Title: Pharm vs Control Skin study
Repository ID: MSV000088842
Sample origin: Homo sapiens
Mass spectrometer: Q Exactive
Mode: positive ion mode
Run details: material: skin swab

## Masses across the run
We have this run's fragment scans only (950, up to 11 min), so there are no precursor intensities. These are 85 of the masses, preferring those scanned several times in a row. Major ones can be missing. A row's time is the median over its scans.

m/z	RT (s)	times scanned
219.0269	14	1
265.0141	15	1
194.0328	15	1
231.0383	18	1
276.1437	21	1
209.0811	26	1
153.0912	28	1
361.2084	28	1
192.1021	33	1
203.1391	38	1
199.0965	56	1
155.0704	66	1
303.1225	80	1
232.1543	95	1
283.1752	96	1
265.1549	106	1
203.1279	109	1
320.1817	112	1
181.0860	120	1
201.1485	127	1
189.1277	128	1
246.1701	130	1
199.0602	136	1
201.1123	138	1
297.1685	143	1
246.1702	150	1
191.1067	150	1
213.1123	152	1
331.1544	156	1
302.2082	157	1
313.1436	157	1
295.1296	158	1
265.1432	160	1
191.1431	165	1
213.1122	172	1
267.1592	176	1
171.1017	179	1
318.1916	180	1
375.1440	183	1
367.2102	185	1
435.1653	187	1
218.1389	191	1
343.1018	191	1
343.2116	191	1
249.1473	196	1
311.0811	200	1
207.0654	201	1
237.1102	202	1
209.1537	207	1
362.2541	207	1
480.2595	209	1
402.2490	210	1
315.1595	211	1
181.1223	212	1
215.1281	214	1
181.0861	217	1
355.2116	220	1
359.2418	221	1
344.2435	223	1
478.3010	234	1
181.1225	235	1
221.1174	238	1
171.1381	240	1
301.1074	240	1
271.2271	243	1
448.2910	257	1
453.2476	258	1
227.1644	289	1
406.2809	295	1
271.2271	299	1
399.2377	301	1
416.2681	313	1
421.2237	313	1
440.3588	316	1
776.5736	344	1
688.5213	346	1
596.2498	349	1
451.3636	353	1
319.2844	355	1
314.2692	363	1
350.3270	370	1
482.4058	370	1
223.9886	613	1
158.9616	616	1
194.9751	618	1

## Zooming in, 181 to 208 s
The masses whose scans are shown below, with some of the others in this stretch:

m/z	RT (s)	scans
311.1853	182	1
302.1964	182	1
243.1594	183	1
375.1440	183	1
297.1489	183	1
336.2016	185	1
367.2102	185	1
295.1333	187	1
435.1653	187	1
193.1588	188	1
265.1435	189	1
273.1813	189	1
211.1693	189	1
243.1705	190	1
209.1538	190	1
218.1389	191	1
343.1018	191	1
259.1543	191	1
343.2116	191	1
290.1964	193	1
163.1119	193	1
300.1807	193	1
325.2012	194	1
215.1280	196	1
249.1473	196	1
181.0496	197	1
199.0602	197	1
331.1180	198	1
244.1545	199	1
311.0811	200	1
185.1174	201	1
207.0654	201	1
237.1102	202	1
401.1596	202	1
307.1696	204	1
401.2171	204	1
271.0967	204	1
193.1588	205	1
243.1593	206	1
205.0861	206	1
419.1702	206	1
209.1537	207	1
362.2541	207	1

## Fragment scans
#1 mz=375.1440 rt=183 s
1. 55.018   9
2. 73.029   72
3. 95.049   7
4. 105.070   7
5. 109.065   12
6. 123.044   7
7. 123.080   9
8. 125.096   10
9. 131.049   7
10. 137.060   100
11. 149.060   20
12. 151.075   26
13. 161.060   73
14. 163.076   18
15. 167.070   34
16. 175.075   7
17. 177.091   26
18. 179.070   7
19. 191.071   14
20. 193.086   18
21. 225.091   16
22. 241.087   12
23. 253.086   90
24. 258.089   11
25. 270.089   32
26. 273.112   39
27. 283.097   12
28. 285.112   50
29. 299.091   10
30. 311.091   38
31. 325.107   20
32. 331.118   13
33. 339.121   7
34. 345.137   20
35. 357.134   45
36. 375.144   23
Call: Tentatively COc1cc(C2Oc3c(OC)cc(C(=O)CCO)cc3C2CO)ccc1O or a related isomer (C20H22O7, [M+H]+). Estimated probability 0.51.
Possible structures for C20H22O7 [M+H]+ (probability): 0.36 COc1cc(C2Oc3c(OC)cc(C(=O)CCO)cc3C2CO)ccc1O; 0.64 not listed
Peak formulas, by exact mass: 55.018 C3H3O+; 73.029 C3H5O2+; 95.049 C6H7O+; 105.070 C8H9+; 109.065 C7H9O+; 123.044 C7H7O2+; 125.096 C8H13O+; 131.049 C9H7O+; 137.060 C8H9O2+; 149.060 C9H9O2+; 151.075 C9H11O2+; 161.060 C10H9O2+; 163.076 C10H11O2+; 167.070 C9H11O3+; 175.075 C11H11O2+; 177.091 C11H13O2+; 179.070 C10H11O3+; 191.071 C11H11O3+; 193.086 C11H13O3+; 225.091 C15H13O2+; 241.087 C15H13O3+; 253.086 C16H13O3+; 258.089 C15H14O4+•; 270.089 C16H14O4+•; 273.112 C16H17O4+; 283.097 C17H15O4+; 285.112 C17H17O4+; 299.091 C17H15O5+; 311.091 C18H15O5+; 325.107 C19H17O5+; 331.118 C18H19O6+; 357.134 C20H21O6+; 375.144 C20H23O7+ precursor

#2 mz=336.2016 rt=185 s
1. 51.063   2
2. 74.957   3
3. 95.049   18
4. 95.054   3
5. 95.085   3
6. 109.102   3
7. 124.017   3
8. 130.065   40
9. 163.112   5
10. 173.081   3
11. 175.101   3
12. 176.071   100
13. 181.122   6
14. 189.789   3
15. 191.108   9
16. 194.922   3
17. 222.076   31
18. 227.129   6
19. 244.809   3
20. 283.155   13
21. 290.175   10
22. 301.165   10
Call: Tentative composition C15H30NO7+. Estimated probability 0.73.
Peak formulas, by exact mass: 95.049 C6H7O+; 163.112 C11H15O+; 176.071 C10H10NO2+; 181.122 C11H17O2+; 191.108 C12H15O2+; 227.129 C12H19O4+; 283.155 C15H23O5+; 301.165 C15H25O6+

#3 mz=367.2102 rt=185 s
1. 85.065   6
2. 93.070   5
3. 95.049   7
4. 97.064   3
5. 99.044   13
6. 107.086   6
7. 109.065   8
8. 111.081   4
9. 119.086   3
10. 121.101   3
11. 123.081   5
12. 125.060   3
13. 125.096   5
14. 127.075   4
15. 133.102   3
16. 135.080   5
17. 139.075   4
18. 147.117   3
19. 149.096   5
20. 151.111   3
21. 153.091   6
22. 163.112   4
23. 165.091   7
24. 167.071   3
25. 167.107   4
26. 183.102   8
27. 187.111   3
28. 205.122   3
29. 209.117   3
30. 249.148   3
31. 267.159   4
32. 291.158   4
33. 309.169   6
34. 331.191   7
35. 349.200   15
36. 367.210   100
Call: Tentatively the lipid FA 18:2;O4 (C18H32O6, [M+Na]+). Estimated probability 0.55.
Peak formulas, by exact mass: 85.065 C5H9O+; 93.070 C7H9+; 95.049 C6H7O+; 97.064 C6H9O+; 99.044 C5H7O2+; 107.086 C8H11+; 109.065 C7H9O+; 111.081 C7H11O+; 119.086 C9H11+; 121.101 C9H13+; 125.060 C7H9O2+; 125.096 C8H13O+; 127.075 C7H11O2+; 133.102 C10H13+; 135.080 C9H11O+; 139.075 C8H11O2+; 147.117 C11H15+; 149.096 C10H13O+; 151.111 C10H15O+; 153.091 C9H13O2+; 163.112 C11H15O+; 165.091 C10H13O2+; 167.071 C9H11O3+; 167.107 C10H15O2+; 183.102 C10H15O3+; 187.111 C13H15O+; 209.117 C12H17O3+; 249.148 C15H21O3+; 267.159 C15H23O4+; 291.158 C15H24NaO4+; 349.200 C18H30NaO5+; 367.210 C18H32NaO6+ precursor

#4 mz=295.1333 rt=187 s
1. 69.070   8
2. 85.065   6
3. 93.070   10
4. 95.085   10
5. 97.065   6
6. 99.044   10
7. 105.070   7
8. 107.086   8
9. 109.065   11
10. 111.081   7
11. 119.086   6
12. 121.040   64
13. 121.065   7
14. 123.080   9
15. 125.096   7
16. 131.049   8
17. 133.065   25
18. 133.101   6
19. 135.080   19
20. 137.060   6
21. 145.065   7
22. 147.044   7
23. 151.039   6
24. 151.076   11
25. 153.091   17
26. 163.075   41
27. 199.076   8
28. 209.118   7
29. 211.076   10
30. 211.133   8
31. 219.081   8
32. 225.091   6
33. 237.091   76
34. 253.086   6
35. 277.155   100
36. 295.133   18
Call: Tentative composition C19H19O3+. The call may need more than this one scan. Estimated probability 0.55.
Peak formulas, by exact mass: 69.070 C5H9+; 85.065 C5H9O+; 93.070 C7H9+; 95.085 C7H11+; 97.065 C6H9O+; 99.044 C5H7O2+; 105.070 C8H9+; 107.086 C8H11+; 109.065 C7H9O+; 111.081 C7H11O+; 119.086 C9H11+; 121.065 C8H9O+; 125.096 C8H13O+; 131.049 C9H7O+; 133.065 C9H9O+; 133.101 C10H13+; 135.080 C9H11O+; 137.060 C8H9O2+; 145.065 C10H9O+; 147.044 C9H7O2+; 151.039 C8H7O3+; 151.076 C9H11O2+; 153.091 C9H13O2+; 163.075 C10H11O2+; 199.076 C13H11O2+; 211.076 C14H11O2+; 219.081 C16H11O+; 225.091 C15H13O2+; 237.091 C16H13O2+; 253.086 C16H13O3+; 295.133 C19H19O3+ precursor

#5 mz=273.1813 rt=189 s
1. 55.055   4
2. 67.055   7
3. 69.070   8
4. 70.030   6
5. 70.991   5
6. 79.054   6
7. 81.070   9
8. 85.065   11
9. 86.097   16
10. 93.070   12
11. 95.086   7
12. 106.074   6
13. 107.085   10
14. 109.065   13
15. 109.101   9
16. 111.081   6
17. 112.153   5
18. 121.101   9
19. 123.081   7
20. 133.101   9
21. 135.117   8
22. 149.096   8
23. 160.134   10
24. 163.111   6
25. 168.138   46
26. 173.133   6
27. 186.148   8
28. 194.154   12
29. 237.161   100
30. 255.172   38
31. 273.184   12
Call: [M+H]+ of C13H24N2O4; best candidate, uncertain: N-octanoylglutamine, CCCCCCCC(=O)NC(CCC(N)=O)C(=O)O. A better scan would help confirm this. Estimated probability 0.51.
Possible structures for C13H24N2O4 [M+H]+ (probability): 0.51 N-octanoylglutamine, CCCCCCCC(=O)NC(CCC(N)=O)C(=O)O; 0.49 not listed
Peak formulas, by exact mass: 55.055 C4H7+; 67.055 C5H7+; 69.070 C5H9+; 70.030 C3H4NO+; 79.054 C6H7+; 81.070 C6H9+; 85.065 C5H9O+; 86.097 C5H12N+; 93.070 C7H9+; 95.086 C7H11+; 107.085 C8H11+; 109.065 C7H9O+; 109.101 C8H13+; 111.081 C7H11O+; 121.101 C9H13+; 133.101 C10H13+; 135.117 C10H15+; 149.096 C10H13O+; 160.134 C8H18NO2+; 163.111 C11H15O+; 168.138 C10H18NO+; 186.148 C10H20NO2+; 194.154 C12H20NO+; 237.161 C13H21N2O2+; 273.184 C13H25N2O4+ precursor

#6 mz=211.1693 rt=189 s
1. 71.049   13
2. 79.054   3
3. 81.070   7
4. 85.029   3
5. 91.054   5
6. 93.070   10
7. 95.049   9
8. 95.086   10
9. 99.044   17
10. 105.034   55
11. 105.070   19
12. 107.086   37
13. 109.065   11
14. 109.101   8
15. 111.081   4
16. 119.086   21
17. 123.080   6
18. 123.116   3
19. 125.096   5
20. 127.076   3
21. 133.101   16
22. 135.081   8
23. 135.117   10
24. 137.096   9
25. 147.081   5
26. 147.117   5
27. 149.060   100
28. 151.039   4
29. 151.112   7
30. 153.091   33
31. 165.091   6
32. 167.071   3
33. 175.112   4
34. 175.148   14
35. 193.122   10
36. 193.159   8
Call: C13H23O2+; most likely C13H22O2 as [M+H]+. No structure assigned. Estimated probability 0.90.
Peak formulas, by exact mass: 71.049 C4H7O+; 81.070 C6H9+; 91.054 C7H7+; 93.070 C7H9+; 95.049 C6H7O+; 95.086 C7H11+; 99.044 C5H7O2+; 105.070 C8H9+; 107.086 C8H11+; 109.065 C7H9O+; 109.101 C8H13+; 125.096 C8H13O+; 133.101 C10H13+; 135.117 C10H15+; 137.096 C9H13O+; 147.117 C11H15+; 151.112 C10H15O+; 153.091 C9H13O2+; 175.148 C13H19+; 193.159 C13H21O+

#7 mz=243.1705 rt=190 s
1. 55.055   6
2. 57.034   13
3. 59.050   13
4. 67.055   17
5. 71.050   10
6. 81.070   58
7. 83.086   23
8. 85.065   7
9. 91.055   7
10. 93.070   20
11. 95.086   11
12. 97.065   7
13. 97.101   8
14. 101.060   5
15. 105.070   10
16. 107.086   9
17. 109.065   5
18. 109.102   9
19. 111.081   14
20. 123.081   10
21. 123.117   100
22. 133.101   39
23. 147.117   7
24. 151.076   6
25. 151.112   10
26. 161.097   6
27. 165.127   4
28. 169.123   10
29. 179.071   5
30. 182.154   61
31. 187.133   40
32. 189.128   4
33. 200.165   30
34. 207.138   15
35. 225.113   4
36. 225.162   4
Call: C12H23N2O3+; most likely C12H22N2O3 as [M+H]+. No structure assigned. A better scan would help confirm this. Estimated probability 0.85.
Peak formulas, by exact mass: 55.055 C4H7+; 57.034 C3H5O+; 59.050 C3H7O+; 67.055 C5H7+; 71.050 C4H7O+; 81.070 C6H9+; 83.086 C6H11+; 85.065 C5H9O+; 91.055 C7H7+; 93.070 C7H9+; 95.086 C7H11+; 97.065 C6H9O+; 97.101 C7H13+; 101.060 C5H9O2+; 105.070 C8H9+; 107.086 C8H11+; 109.065 C7H9O+; 109.102 C8H13+; 111.081 C7H11O+; 123.117 C9H15+; 133.101 C10H13+; 147.117 C11H15+; 151.076 C9H11O2+; 151.112 C10H15O+; 161.097 C11H13O+; 165.127 C11H17O+; 169.123 C10H17O2+; 182.154 C11H20NO+; 187.133 C10H19O3+; 200.165 C11H22NO2+

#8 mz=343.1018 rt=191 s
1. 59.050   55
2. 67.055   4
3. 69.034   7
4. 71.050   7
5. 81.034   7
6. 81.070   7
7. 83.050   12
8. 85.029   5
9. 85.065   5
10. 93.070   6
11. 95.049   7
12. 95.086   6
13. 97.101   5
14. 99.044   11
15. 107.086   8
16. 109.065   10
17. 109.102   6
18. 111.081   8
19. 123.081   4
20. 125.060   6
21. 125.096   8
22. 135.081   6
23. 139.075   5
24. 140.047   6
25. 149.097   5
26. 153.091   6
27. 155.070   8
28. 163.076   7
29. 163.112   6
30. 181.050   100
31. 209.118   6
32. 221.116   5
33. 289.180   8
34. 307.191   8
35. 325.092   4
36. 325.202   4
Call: Tentative composition C15H19O9+. Another ion of the same compound would help confirm this. Estimated probability 0.80.
Peak formulas, by exact mass: 59.050 C3H7O+; 67.055 C5H7+; 69.034 C4H5O+; 71.050 C4H7O+; 81.034 C5H5O+; 81.070 C6H9+; 83.050 C5H7O+; 85.029 C4H5O2+; 85.065 C5H9O+; 93.070 C7H9+; 95.049 C6H7O+; 95.086 C7H11+; 97.101 C7H13+; 99.044 C5H7O2+; 107.086 C8H11+; 109.065 C7H9O+; 109.102 C8H13+; 111.081 C7H11O+; 125.060 C7H9O2+; 125.096 C8H13O+; 135.081 C9H11O+; 139.075 C8H11O2+; 149.097 C10H13O+; 153.091 C9H13O2+; 155.070 C8H11O3+; 163.076 C10H11O2+; 163.112 C11H15O+; 181.050 C9H9O4+; 209.118 C12H17O3+; 325.092 C15H17O8+

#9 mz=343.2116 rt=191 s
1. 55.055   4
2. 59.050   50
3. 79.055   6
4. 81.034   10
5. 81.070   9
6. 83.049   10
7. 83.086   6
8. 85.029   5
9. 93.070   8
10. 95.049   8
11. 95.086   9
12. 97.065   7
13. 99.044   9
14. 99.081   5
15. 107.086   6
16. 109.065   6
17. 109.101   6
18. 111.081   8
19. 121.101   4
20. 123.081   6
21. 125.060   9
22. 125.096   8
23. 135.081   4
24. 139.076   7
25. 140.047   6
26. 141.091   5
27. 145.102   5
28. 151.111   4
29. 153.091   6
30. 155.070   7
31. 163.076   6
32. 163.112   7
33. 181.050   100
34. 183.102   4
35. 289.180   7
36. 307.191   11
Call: C18H31O6+; most likely C18H30O6 as [M+H]+. No structure assigned. Estimated probability 0.78.
Peak formulas, by exact mass: 55.055 C4H7+; 59.050 C3H7O+; 79.055 C6H7+; 81.034 C5H5O+; 81.070 C6H9+; 83.049 C5H7O+; 83.086 C6H11+; 85.029 C4H5O2+; 93.070 C7H9+; 95.049 C6H7O+; 95.086 C7H11+; 97.065 C6H9O+; 99.044 C5H7O2+; 99.081 C6H11O+; 107.086 C8H11+; 109.065 C7H9O+; 109.101 C8H13+; 111.081 C7H11O+; 121.101 C9H13+; 125.060 C7H9O2+; 125.096 C8H13O+; 135.081 C9H11O+; 139.076 C8H11O2+; 141.091 C8H13O2+; 145.102 C11H13+; 151.111 C10H15O+; 153.091 C9H13O2+; 155.070 C8H11O3+; 163.076 C10H11O2+; 163.112 C11H15O+; 181.050 C9H9O4+; 183.102 C10H15O3+; 289.180 C18H25O3+; 307.191 C18H27O4+

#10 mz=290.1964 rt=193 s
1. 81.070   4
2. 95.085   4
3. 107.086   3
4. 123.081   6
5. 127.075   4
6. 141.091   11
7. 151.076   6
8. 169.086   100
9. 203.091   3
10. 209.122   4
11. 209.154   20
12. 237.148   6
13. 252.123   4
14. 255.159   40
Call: C14H28NO5+; most likely C14H24O5 as [M+NH4]+. No structure assigned. Some main peaks are unassigned, so the spectrum may be mixed.

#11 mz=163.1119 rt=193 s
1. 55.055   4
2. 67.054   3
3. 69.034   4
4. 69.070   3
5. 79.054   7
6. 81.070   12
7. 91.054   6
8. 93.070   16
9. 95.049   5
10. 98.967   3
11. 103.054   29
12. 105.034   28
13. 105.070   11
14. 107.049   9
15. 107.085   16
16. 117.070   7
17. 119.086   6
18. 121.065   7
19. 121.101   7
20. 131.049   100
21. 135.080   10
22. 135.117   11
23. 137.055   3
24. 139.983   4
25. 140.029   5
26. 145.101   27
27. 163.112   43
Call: The ion is C11H15O+. Estimated probability 1.00.
Possible structures for C11H16O2 [M+H-H2O]+ (probability): 0.04 Dihydroactinidiolide, CC1(C)CCCC2(C)OC(=O)C=C12; 0.04 3-hydroxy-3,7-dimethyl-2,3a,4,7a-tetrahydro-1H-inden-5-one, CC1=CC(=O)CC2C1CCC2(C)O; 0.03 CCC(O)C=CC=CC=CC(C)=O (in silico); 0.89 not listed
Peak formulas, by exact mass: 79.054 C6H7+; 81.070 C6H9+; 91.054 C7H7+; 93.070 C7H9+; 95.049 C6H7O+; 103.054 C8H7+; 105.034 C7H5O+; 105.070 C8H9+; 107.049 C7H7O+; 107.085 C8H11+; 117.070 C9H9+; 119.086 C9H11+; 121.065 C8H9O+; 121.101 C9H13+; 135.080 C9H11O+; 135.117 C10H15+; 145.101 C11H13+; 163.112 C11H15O+ precursor

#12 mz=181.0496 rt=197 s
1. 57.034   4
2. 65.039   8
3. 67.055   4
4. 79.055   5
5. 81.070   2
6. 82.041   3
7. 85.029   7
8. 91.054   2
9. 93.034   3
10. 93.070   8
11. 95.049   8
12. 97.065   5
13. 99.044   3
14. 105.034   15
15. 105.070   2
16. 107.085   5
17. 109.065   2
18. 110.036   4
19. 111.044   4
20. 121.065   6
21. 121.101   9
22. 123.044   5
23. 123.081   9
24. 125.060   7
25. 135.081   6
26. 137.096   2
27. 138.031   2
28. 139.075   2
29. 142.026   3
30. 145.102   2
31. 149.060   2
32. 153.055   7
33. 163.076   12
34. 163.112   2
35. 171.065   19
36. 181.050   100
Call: The ion is C9H9O4+. Estimated probability 1.00.
Peak formulas, by exact mass: 57.034 C3H5O+; 65.039 C5H5+; 67.055 C5H7+; 79.055 C6H7+; 81.070 C6H9+; 85.029 C4H5O2+; 91.054 C7H7+; 93.034 C6H5O+; 93.070 C7H9+; 95.049 C6H7O+; 97.065 C6H9O+; 99.044 C5H7O2+; 105.034 C7H5O+; 109.065 C7H9O+; 110.036 C6H6O2+•; 111.044 C6H7O2+; 123.044 C7H7O2+; 125.060 C7H9O2+; 138.031 C7H6O3+•; 142.026 C6H6O4+•; 153.055 C8H9O3+; 181.050 C9H9O4+ precursor

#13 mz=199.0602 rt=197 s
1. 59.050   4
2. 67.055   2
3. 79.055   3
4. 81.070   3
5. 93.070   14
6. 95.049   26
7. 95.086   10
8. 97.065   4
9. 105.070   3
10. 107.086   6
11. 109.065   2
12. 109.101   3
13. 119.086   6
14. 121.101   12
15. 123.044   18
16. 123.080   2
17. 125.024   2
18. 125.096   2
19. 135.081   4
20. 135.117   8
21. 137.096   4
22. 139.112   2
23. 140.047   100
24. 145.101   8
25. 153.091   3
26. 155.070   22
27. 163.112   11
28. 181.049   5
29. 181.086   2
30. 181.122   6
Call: Tentative: Syringic acid (C9H10O5, [M+H]+), COc1cc(C(=O)O)cc(OC)c1O, or a close isomer. Belongs to Benzenoids > Benzene and substituted derivatives.
Peak formulas, by exact mass: 67.055 C5H7+; 79.055 C6H7+; 95.049 C6H7O+; 123.044 C7H7O2+; 125.024 C6H5O3+; 140.047 C7H8O3+•; 155.070 C8H11O3+; 181.049 C9H9O4+

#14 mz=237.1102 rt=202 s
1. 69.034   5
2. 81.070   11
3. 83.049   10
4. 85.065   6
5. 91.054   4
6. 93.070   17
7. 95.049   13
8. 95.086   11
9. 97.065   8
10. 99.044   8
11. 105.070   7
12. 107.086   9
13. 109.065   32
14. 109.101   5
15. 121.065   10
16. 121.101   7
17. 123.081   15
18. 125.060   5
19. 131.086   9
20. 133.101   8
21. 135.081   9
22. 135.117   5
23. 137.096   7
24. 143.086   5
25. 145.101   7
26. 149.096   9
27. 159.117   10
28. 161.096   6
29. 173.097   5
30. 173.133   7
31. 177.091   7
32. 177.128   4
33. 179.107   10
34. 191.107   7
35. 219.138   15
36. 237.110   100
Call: C11H18NaO4+; most likely C11H18O4 as [M+Na]+. No structure assigned. A better scan would help confirm this. Estimated probability 0.72.
Peak formulas, by exact mass: 69.034 C4H5O+; 81.070 C6H9+; 83.049 C5H7O+; 85.065 C5H9O+; 91.054 C7H7+; 93.070 C7H9+; 95.049 C6H7O+; 95.086 C7H11+; 97.065 C6H9O+; 99.044 C5H7O2+; 105.070 C8H9+; 107.086 C8H11+; 109.065 C7H9O+; 109.101 C8H13+; 121.065 C8H9O+; 121.101 C9H13+; 125.060 C7H9O2+; 131.086 C10H11+; 133.101 C10H13+; 135.081 C9H11O+; 135.117 C10H15+; 137.096 C9H13O+; 143.086 C11H11+; 145.101 C11H13+; 149.096 C10H13O+; 161.096 C11H13O+; 177.091 C11H13O2+; 179.107 C11H15O2+; 237.110 C11H18NaO4+ precursor

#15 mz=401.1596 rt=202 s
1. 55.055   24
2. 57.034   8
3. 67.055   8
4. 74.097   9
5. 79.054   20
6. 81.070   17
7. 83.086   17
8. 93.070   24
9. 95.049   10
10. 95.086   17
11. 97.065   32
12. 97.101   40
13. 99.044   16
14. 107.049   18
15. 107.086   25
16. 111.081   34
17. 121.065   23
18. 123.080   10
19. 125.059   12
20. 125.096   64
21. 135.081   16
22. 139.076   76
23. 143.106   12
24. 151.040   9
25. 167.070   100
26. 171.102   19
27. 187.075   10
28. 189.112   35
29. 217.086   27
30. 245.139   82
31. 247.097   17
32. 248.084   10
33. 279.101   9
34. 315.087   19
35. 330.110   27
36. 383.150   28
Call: The ion is C22H25O7+. Estimated probability 1.00.
Peak formulas, by exact mass: 55.055 C4H7+; 57.034 C3H5O+; 67.055 C5H7+; 79.054 C6H7+; 81.070 C6H9+; 83.086 C6H11+; 93.070 C7H9+; 95.049 C6H7O+; 95.086 C7H11+; 97.065 C6H9O+; 97.101 C7H13+; 99.044 C5H7O2+; 107.049 C7H7O+; 107.086 C8H11+; 111.081 C7H11O+; 121.065 C8H9O+; 125.059 C7H9O2+; 125.096 C8H13O+; 135.081 C9H11O+; 139.076 C8H11O2+; 143.106 C8H15O2+; 151.040 C8H7O3+; 167.070 C9H11O3+; 171.102 C9H15O3+; 187.075 C12H11O2+; 189.112 C9H17O4+; 217.086 C13H13O3+; 247.097 C14H15O4+; 248.084 C17H12O2+•; 279.101 C18H15O3+; 315.087 C17H15O6+; 330.110 C18H18O6+•; 383.150 C22H23O6+

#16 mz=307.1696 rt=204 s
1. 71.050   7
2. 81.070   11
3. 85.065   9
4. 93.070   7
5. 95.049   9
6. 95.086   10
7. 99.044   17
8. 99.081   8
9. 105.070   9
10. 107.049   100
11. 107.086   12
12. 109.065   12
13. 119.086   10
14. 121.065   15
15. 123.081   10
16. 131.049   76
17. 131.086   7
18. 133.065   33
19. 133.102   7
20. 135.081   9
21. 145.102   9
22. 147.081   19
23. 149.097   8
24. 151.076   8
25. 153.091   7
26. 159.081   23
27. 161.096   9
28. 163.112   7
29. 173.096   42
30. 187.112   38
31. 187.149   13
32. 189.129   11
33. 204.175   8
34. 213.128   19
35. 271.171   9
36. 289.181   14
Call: The ion is C21H23O2+. A better scan would help confirm this. Estimated probability 0.96.
Peak formulas, by exact mass: 71.050 C4H7O+; 81.070 C6H9+; 85.065 C5H9O+; 93.070 C7H9+; 95.049 C6H7O+; 95.086 C7H11+; 99.044 C5H7O2+; 99.081 C6H11O+; 105.070 C8H9+; 107.049 C7H7O+; 107.086 C8H11+; 109.065 C7H9O+; 119.086 C9H11+; 121.065 C8H9O+; 131.049 C9H7O+; 131.086 C10H11+; 133.065 C9H9O+; 133.102 C10H13+; 135.081 C9H11O+; 145.102 C11H13+; 147.081 C10H11O+; 149.097 C10H13O+; 151.076 C9H11O2+; 153.091 C9H13O2+; 159.081 C11H11O+; 161.096 C11H13O+; 163.112 C11H15O+; 173.096 C12H13O+; 187.112 C13H15O+; 187.149 C14H19+; 189.129 C13H17O+; 213.128 C15H17O+

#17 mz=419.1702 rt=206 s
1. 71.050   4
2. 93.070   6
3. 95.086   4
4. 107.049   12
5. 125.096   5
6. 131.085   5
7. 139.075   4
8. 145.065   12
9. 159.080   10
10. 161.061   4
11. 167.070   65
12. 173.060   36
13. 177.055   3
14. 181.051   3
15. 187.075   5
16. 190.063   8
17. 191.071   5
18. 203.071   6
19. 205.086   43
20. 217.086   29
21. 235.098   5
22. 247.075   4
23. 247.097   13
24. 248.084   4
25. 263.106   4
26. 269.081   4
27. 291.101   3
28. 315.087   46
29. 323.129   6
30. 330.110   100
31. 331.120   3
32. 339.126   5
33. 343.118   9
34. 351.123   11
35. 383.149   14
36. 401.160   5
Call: [M+H]+ of C22H26O8; best candidate, uncertain: syringaresinol, COc1cc(C2OCC3C(c4cc(OC)c(O)c(OC)c4)OCC23)cc(OC)c1O. Estimated probability 0.56.
Possible structures for C22H26O8 [M+H]+ (probability): 0.56 syringaresinol, COc1cc(C2OCC3C(c4cc(OC)c(O)c(OC)c4)OCC23)cc(OC)c1O; 0.44 not listed
Peak formulas, by exact mass: 93.070 C7H9+; 95.086 C7H11+; 107.049 C7H7O+; 125.096 C8H13O+; 131.085 C10H11+; 145.065 C10H9O+; 159.080 C11H11O+; 161.061 C10H9O2+; 167.070 C9H11O3+; 173.060 C11H9O2+; 187.075 C12H11O2+; 191.071 C11H11O3+; 203.071 C12H11O3+; 205.086 C12H13O3+; 217.086 C13H13O3+; 235.098 C13H15O4+; 247.097 C14H15O4+; 269.081 C16H13O4+; 315.087 C17H15O6+; 323.129 C20H19O4+; 330.110 C18H18O6+•; 343.118 C19H19O6+; 351.123 C21H19O5+; 383.149 C22H23O6+; 401.160 C22H25O7+

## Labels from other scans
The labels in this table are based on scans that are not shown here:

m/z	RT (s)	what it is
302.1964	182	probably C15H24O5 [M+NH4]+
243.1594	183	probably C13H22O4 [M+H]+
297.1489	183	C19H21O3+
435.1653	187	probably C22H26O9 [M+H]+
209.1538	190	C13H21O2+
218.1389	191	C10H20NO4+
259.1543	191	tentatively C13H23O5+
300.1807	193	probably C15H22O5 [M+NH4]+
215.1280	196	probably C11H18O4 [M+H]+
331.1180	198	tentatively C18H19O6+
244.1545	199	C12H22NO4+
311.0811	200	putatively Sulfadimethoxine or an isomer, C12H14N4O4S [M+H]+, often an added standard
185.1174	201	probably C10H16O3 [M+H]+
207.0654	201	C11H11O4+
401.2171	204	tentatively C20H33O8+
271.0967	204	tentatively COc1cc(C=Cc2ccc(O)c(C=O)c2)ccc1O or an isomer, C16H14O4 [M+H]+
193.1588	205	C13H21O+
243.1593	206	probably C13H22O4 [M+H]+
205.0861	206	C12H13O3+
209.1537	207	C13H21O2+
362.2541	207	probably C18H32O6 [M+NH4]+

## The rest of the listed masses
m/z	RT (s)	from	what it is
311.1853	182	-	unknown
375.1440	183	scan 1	tentatively COc1cc(C2Oc3c(OC)cc(C(=O)CCO)cc3C2CO)ccc1O or an isomer, C20H22O7 [M+H]+
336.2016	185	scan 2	tentatively C15H30NO7+
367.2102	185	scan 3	tentatively FA 18:2;O4, C18H32O6 [M+Na]+
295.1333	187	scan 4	tentatively C19H19O3+
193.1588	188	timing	probably [M+H-H2O]+ of the molecule that gives 211.1693 (C13H22O2)
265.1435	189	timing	probably [M+H-H2O]+ of the molecule that gives 300.1807 (C15H22O5)
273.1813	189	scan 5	tentatively N-octanoylglutamine, C13H24N2O4 [M+H]+
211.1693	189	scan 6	probably C13H22O2 [M+H]+
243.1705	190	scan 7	probably C12H22N2O3 [M+H]+
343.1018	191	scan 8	tentatively C15H19O9+
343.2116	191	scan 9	probably C18H30O6 [M+H]+
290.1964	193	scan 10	probably C14H24O5 [M+NH4]+ (the spectrum may be mixed)
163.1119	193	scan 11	C11H15O+
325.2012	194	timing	probably [M+H-H2O]+ of the molecule that gives 343.2116 (C18H30O6)
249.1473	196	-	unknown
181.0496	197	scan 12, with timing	probably [M+H-H2O]+ of the molecule that gives 199.0602 (tentatively Syringic acid or an isomer)
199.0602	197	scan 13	tentatively Syringic acid or an isomer, C9H10O5 [M+H]+
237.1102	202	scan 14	probably C11H18O4 [M+Na]+
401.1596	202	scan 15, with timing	probably [M+H-H2O]+ of the molecule that gives 419.1702 (tentatively syringaresinol)
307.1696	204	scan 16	probably C21H23O2+
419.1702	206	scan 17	tentatively syringaresinol, C22H26O8 [M+H]+

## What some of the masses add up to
- At 189 s, 2 masses probably come from one molecule, C13H22O2: 211.1693 [M+H]+ and 193.1588 [M+H-H2O]+.
- At 191 s, 2 masses probably come from one molecule, C18H30O6: 343.2116 [M+H]+ and 325.2012 [M+H-H2O]+.
- At 193 s, 2 masses probably come from one molecule, C15H22O5: 300.1807 [M+NH4]+ and 265.1435 [M+H-H2O]+.
- At 197 s, 2 masses probably come from one molecule, tentatively Syringic acid or an isomer (C9H10O5): 199.0602 [M+H]+ and 181.0496 [M+H-H2O]+.
- At 206 s, 2 masses probably come from one molecule, tentatively syringaresinol (C22H26O8): 419.1702 [M+H]+ and 401.1596 [M+H-H2O]+.